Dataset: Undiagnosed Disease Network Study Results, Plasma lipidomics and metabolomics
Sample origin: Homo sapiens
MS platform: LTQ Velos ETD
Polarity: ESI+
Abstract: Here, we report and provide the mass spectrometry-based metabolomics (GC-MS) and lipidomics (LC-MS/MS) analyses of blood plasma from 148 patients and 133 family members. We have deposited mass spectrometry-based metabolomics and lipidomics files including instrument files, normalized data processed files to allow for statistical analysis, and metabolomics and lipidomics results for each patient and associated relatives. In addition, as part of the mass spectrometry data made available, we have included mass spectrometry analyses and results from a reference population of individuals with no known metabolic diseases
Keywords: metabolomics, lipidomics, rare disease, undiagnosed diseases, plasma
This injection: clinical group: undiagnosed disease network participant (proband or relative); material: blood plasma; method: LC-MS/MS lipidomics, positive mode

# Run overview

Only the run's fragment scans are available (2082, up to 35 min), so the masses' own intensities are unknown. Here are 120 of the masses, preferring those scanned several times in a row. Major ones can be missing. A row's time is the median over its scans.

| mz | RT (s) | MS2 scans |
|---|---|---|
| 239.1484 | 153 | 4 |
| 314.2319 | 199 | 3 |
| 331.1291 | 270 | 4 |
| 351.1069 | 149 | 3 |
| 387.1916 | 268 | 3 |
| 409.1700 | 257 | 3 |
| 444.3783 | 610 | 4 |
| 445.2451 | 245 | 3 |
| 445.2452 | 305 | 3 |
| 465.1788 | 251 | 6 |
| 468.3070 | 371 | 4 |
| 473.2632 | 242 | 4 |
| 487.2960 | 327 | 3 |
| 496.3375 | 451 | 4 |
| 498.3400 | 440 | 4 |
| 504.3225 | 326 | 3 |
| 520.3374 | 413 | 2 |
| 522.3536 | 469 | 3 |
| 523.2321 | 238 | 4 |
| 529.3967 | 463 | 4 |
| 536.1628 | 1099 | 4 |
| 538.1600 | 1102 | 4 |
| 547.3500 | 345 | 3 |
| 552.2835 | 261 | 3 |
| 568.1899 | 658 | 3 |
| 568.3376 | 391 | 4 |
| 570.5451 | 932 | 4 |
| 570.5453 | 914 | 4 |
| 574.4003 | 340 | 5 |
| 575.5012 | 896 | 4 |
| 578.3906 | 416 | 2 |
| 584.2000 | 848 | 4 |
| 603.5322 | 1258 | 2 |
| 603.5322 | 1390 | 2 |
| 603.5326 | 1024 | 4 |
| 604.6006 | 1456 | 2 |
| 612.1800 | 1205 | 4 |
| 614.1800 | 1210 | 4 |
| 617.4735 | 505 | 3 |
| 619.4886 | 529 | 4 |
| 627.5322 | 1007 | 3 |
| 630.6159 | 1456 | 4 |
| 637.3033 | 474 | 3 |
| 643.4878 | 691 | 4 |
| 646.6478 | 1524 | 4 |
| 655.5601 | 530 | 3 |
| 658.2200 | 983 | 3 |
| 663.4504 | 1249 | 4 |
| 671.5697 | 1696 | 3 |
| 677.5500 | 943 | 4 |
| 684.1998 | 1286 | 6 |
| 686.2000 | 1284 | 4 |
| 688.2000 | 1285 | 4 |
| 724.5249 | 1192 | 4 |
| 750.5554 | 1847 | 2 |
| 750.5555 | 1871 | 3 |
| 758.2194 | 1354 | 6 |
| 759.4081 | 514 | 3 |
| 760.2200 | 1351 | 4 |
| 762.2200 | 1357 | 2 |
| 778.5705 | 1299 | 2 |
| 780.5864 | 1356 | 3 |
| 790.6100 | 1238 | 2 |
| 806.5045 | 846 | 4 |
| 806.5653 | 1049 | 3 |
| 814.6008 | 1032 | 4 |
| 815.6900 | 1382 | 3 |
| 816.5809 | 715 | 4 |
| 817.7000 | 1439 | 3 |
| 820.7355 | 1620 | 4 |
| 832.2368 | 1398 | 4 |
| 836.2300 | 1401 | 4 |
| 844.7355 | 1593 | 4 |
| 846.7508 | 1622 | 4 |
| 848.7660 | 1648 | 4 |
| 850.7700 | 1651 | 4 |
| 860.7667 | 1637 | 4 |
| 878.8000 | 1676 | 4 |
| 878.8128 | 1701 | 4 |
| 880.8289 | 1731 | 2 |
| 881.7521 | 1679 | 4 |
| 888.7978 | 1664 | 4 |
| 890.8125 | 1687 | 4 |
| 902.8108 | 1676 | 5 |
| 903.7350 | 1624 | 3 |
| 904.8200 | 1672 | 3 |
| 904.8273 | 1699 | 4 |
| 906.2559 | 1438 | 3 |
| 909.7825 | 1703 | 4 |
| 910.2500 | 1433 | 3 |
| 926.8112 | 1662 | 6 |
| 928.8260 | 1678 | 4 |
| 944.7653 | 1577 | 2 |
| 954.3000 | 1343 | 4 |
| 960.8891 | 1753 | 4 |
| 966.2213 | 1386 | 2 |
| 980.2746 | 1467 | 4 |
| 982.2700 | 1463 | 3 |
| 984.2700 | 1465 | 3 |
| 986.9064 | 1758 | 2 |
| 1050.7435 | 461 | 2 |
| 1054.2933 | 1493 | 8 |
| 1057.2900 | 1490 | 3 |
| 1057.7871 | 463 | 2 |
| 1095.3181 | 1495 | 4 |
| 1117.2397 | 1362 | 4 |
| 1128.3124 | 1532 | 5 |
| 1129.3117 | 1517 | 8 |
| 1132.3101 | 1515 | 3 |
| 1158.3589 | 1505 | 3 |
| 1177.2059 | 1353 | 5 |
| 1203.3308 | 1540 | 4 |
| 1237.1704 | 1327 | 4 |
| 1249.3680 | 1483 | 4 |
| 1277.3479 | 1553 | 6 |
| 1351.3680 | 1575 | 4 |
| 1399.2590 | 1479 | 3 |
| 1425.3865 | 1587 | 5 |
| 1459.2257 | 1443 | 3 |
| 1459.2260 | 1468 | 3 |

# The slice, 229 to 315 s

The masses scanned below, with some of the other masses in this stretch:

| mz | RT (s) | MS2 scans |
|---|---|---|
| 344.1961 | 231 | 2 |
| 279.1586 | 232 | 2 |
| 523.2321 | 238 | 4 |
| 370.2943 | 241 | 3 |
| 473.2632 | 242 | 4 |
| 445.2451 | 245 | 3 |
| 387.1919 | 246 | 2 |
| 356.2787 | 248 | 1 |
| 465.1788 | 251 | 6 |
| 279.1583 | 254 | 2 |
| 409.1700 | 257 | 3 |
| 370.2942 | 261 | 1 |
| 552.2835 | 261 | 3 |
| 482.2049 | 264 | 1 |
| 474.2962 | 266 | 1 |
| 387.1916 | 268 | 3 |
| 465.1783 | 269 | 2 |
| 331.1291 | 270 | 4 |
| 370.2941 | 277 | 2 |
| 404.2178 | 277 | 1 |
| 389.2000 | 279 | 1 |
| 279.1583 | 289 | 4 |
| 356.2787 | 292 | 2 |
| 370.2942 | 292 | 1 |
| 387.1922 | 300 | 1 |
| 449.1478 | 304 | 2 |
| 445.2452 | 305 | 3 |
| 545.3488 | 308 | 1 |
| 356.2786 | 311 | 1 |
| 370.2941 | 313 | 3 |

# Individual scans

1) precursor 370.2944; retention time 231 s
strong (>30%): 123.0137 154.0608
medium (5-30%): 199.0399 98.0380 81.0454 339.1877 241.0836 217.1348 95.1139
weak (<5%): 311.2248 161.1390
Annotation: Ion formula probably C21H40NO4+. A better scan would help confirm this. Some main peaks are unassigned, so the spectrum may be mixed.

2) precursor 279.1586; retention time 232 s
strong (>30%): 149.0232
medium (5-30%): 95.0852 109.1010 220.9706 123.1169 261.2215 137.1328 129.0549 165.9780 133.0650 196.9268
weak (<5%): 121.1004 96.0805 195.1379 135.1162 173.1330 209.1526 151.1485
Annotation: C16H23O4+; most likely C16H22O4 as [M+H]+. No structure assigned. A better scan would help confirm this.
Annotated peaks: m/z 95.0852 C7H11+ (C9H12O4 lost) | m/z 109.1010 C8H13+ (C8H10O4 lost) | m/z 121.1004 C9H13+ (C7H10O4 lost) | m/z 123.1169 C9H15+ (C7H8O4 lost) | m/z 129.0549 C6H9O3+ (C10H14O lost) | m/z 133.0650 C9H9O+ (C7H14O3 lost) | m/z 135.1162 C10H15+ (C6H8O4 lost) | m/z 137.1328 C10H17+ (C6H6O4 lost) | m/z 149.0232 C8H5O3+ (C8H18O lost) | m/z 173.1330 C13H17+ (C3H6O4 lost) | m/z 195.1379 C12H19O2+ (C4H4O2 lost)
Possible structures for C16H22O4 [M+H]+ (probability): 13% Dibutyl phthalate, CCCCOC(=O)c1ccccc1C(=O)OCCCC | 3% bis(prop-1-ynyl) decanedioate, CC#COC(=O)CCCCCCCCC(=O)OC#CC | 84% other

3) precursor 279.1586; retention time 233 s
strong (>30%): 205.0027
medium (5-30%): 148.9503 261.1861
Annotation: Ion formula probably C16H23O4+. A better scan would help confirm this. Some main peaks are unassigned, so the spectrum may be mixed.

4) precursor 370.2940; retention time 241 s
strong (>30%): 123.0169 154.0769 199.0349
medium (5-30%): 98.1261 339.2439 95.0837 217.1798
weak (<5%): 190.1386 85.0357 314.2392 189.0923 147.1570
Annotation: Ion formula probably C21H40NO4+.

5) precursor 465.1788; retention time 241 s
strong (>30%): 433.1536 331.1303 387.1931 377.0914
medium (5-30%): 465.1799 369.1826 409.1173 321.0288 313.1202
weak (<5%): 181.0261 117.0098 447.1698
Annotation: Formula candidates: C20H35O8P2+ 0.32. Losses from the precursor: CH4O to 433.1536, C4H8 to 409.1173.

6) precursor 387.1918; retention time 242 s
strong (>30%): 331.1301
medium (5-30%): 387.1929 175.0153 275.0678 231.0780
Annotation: Formula candidates: C19H32O6P+ 0.40. Losses from the precursor: C4H8 to 331.1301.

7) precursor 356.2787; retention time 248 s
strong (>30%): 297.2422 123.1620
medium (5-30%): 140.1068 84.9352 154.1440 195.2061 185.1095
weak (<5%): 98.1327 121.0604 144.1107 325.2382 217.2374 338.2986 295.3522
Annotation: Ion formula probably C20H38NO4+.
Annotated peaks: m/z 140.1068 C8H14NO+ | m/z 297.2422 C18H33O3+ (C2H5NO lost)

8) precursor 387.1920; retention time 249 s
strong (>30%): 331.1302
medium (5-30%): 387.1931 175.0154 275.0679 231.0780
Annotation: Formula candidates: C19H32O6P+ 0.17. Losses from the precursor: C4H8 to 331.1302.

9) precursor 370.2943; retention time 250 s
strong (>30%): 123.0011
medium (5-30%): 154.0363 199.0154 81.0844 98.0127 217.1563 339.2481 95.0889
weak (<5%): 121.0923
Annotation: Ion formula probably C21H40NO4+. A better scan would help confirm this. Some main peaks are unassigned, so the spectrum may be mixed.

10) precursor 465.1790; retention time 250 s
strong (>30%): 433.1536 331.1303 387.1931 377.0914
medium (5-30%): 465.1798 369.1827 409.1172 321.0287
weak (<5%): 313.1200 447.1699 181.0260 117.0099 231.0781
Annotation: Formula candidates: C20H35O8P2+ 0.32. Losses from the precursor: CH4O to 433.1536, C4H8 to 409.1172.

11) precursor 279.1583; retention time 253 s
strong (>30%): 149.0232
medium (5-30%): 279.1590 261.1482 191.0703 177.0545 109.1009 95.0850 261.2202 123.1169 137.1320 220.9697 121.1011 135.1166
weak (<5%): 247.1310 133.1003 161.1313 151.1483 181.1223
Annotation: C16H23O4+; most likely C16H22O4 as [M+H]+. No structure assigned.
Annotated peaks: m/z 95.0850 C7H11+ (C9H12O4 lost) | m/z 109.1009 C8H13+ (C8H10O4 lost) | m/z 121.1011 C9H13+ (C7H10O4 lost) | m/z 123.1169 C9H15+ (C7H8O4 lost) | m/z 133.1003 C10H13+ (C6H10O4 lost) | m/z 135.1166 C10H15+ (C6H8O4 lost) | m/z 137.1320 C10H17+ (C6H6O4 lost) | m/z 149.0232 C8H5O3+ (C8H18O lost) | m/z 177.0545 C10H9O3+ (C6H14O lost) | m/z 191.0703 C11H11O3+ (C5H12O lost) | m/z 261.1482 C16H21O3+ (H2O lost) | m/z 279.1590 C16H23O4+ (precursor)
Possible structures for C16H22O4 [M+H]+ (probability): 24% Dibutyl phthalate, CCCCOC(=O)c1ccccc1C(=O)OCCCC | 7% Octyl hydrogen phthalate, CCCCCCCCOC(=O)c1ccccc1C(=O)O | 3% MEHP, CCCCC(CC)COC(=O)c1ccccc1C(=O)O | 66% other

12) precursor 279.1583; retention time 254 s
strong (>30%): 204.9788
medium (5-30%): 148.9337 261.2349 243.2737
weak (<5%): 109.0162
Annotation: Ion formula probably C16H23O4+. A better scan would help confirm this. Some main peaks are unassigned, so the spectrum may be mixed.

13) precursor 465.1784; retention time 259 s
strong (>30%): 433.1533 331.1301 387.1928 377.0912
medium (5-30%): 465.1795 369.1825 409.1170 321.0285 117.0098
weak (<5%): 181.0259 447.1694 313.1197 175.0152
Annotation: Formula candidates: C20H35O8P2+ 0.56. If right, neutral C20H34O8P2, [M+H]+. Under C20H35O8P2+: assigned product ions: 447.1694 C20H33O7P2+, 433.1533 C19H31O7P2+, 409.1170 C16H27O8P2+, 377.0912 C15H23O7P2+, 369.1825 C19H30O5P+, 321.0285 C11H15O7P2+, 313.1197 C15H22O5P+, 181.0259 C5H10O5P+. Losses from the precursor: CH4O to 433.1533, C4H8 to 409.1170.

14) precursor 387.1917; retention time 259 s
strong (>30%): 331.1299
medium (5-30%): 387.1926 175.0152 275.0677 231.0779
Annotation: Formula candidates: C19H32O6P+ 0.50. If right, neutral C19H31O6P, [M+H]+. Under C19H32O6P+: assigned ions: 331.1299 C15H24O6P+, 275.0677 C11H16O6P+, 231.0779 C10H16O4P+, 175.0152 C6H8O4P+. Losses from the precursor: C4H8 to 331.1299.

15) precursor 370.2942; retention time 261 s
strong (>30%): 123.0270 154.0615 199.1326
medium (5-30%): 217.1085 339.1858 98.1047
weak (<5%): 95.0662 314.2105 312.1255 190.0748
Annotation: Ion formula probably C21H40NO4+. A better scan would help confirm this.

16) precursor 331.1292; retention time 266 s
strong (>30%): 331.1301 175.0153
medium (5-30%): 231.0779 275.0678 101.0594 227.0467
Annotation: Ion formula probably C15H24O6P+.
Annotated peaks: m/z 101.0594 C5H9O2+ | m/z 175.0153 C6H8O4P+ (C9H16O2 lost) | m/z 227.0467 C10H12O4P+ (C5H12O2 lost) | m/z 231.0779 C10H16O4P+ (C5H8O2 lost) | m/z 275.0678 C11H16O6P+ (C4H8 lost) | m/z 331.1301 C15H24O6P+ (precursor)
Possible structures for C15H23O6P [M+H]+ (probability): 15% CCCCOP(=O)(OCC1(CO)COC1)Oc1ccccc1 (in silico) | 85% other

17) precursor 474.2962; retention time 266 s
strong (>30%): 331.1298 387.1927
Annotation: Formula candidates: C24H45NO6P+ 0.50.

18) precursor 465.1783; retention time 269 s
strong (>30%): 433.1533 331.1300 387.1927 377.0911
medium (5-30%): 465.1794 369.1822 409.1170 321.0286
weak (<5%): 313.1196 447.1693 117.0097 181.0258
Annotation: Formula candidates: C20H35O8P2+ 0.56. If right, neutral C20H34O8P2, [M+H]+. Under C20H35O8P2+: fragment formulas: 447.1693 C20H33O7P2+, 433.1533 C19H31O7P2+, 409.1170 C16H27O8P2+, 377.0911 C15H23O7P2+, 369.1822 C19H30O5P+, 321.0286 C11H15O7P2+, 313.1196 C15H22O5P+, 181.0258 C5H10O5P+. Losses from the precursor: CH4O to 433.1533, C4H8 to 409.1170.

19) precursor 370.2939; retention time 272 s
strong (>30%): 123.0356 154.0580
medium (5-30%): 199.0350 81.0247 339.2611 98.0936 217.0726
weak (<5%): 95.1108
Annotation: Ion formula probably C21H40NO4+. A better scan would help confirm this. Some main peaks are unassigned, so the spectrum may be mixed.

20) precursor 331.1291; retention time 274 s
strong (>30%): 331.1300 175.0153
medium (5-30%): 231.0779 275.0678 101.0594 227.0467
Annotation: Ion formula probably C15H24O6P+.
Annotated peaks: m/z 101.0594 C5H9O2+ | m/z 175.0153 C6H8O4P+ (C9H16O2 lost) | m/z 227.0467 C10H12O4P+ (C5H12O2 lost) | m/z 231.0779 C10H16O4P+ (C5H8O2 lost) | m/z 275.0678 C11H16O6P+ (C4H8 lost) | m/z 331.1300 C15H24O6P+ (precursor)
Possible structures for C15H23O6P [M+H]+ (probability): 15% CCCCOP(=O)(OCC1(CO)COC1)Oc1ccccc1 (in silico) | 85% other

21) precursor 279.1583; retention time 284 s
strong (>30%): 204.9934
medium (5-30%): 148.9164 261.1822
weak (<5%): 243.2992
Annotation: The ion is C16H23O4+. A better scan would help confirm this. Some main peaks are unassigned, so the spectrum may be mixed.

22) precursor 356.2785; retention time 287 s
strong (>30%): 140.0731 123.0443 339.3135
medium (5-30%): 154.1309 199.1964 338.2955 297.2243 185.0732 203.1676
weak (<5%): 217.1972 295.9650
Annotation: Ion formula probably C20H38NO4+. A better scan would help confirm this. Some main peaks are unassigned, so the spectrum may be mixed.

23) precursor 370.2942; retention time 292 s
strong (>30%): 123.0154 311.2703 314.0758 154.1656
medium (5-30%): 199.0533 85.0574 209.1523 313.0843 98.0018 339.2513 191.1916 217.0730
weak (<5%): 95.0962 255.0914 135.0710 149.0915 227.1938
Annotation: Ion formula probably C21H40NO4+. A better scan would help confirm this. Some main peaks are unassigned, so the spectrum may be mixed.

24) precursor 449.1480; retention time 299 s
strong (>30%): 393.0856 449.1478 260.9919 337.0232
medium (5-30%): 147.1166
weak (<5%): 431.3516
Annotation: Formula candidates: C19H31O8P2+ 0.10. Losses from the precursor: C4H8 to 393.0856. Fragments with one fitting formula: 147.1166 C11H15+.

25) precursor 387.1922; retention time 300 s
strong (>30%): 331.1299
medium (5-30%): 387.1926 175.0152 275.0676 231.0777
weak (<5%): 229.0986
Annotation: Formula candidates: C19H32O6P+ 0.17. Losses from the precursor: C4H8 to 331.1299.

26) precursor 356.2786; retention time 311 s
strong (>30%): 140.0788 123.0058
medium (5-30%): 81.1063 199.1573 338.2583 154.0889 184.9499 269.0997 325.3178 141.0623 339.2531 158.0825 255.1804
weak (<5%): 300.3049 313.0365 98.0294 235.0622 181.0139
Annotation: Ion formula probably C20H38NO4+. A better scan would help confirm this. Some main peaks are unassigned, so the spectrum may be mixed.

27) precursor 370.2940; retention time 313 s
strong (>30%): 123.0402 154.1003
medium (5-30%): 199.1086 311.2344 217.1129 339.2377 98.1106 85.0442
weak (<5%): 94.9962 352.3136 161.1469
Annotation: Ion formula probably C21H40NO4+. Some main peaks are unassigned, so the spectrum may be mixed.

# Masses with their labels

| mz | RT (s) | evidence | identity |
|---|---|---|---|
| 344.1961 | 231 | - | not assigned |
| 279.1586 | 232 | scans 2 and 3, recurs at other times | probably C16H22O4 [M+H]+ (perhaps background, or a peak's tail) |
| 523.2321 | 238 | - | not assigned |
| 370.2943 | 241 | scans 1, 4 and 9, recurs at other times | tentatively C21H40NO4+ (the spectrum may be mixed) (perhaps background, or a peak's tail) |
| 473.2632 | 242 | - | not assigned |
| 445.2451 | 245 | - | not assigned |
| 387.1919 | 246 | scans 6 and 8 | not assigned |
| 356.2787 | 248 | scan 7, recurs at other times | tentatively C20H38NO4+ (perhaps background, or a peak's tail) |
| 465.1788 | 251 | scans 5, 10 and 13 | not assigned |
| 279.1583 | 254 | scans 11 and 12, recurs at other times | probably C16H22O4 [M+H]+ (perhaps background, or a peak's tail) |
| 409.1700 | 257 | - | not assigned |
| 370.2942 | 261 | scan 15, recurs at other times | tentatively C21H40NO4+ (perhaps background, or a peak's tail) |
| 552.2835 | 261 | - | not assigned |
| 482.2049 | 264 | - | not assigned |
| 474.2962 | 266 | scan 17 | not assigned |
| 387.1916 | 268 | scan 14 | not assigned |
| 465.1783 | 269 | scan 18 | not assigned |
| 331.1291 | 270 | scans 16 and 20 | tentatively C15H24O6P+ |
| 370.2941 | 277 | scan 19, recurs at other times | tentatively C21H40NO4+ (the spectrum may be mixed) (perhaps background, or a peak's tail) |
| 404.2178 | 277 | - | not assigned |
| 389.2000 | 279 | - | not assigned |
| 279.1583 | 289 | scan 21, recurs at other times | probably C16H23O4+ (the spectrum may be mixed) (perhaps background, or a peak's tail) |
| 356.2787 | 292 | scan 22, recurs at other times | tentatively C20H38NO4+ (the spectrum may be mixed) (perhaps background, or a peak's tail) |
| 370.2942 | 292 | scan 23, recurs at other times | tentatively C21H40NO4+ (the spectrum may be mixed) (perhaps background, or a peak's tail) |
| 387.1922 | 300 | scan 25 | not assigned |
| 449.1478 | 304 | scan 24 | not assigned |
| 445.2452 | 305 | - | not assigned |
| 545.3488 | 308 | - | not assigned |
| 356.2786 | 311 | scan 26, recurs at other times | tentatively C20H38NO4+ (the spectrum may be mixed) (perhaps background, or a peak's tail) |
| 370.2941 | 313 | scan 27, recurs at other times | tentatively C21H40NO4+ (the spectrum may be mixed) (perhaps background, or a peak's tail) |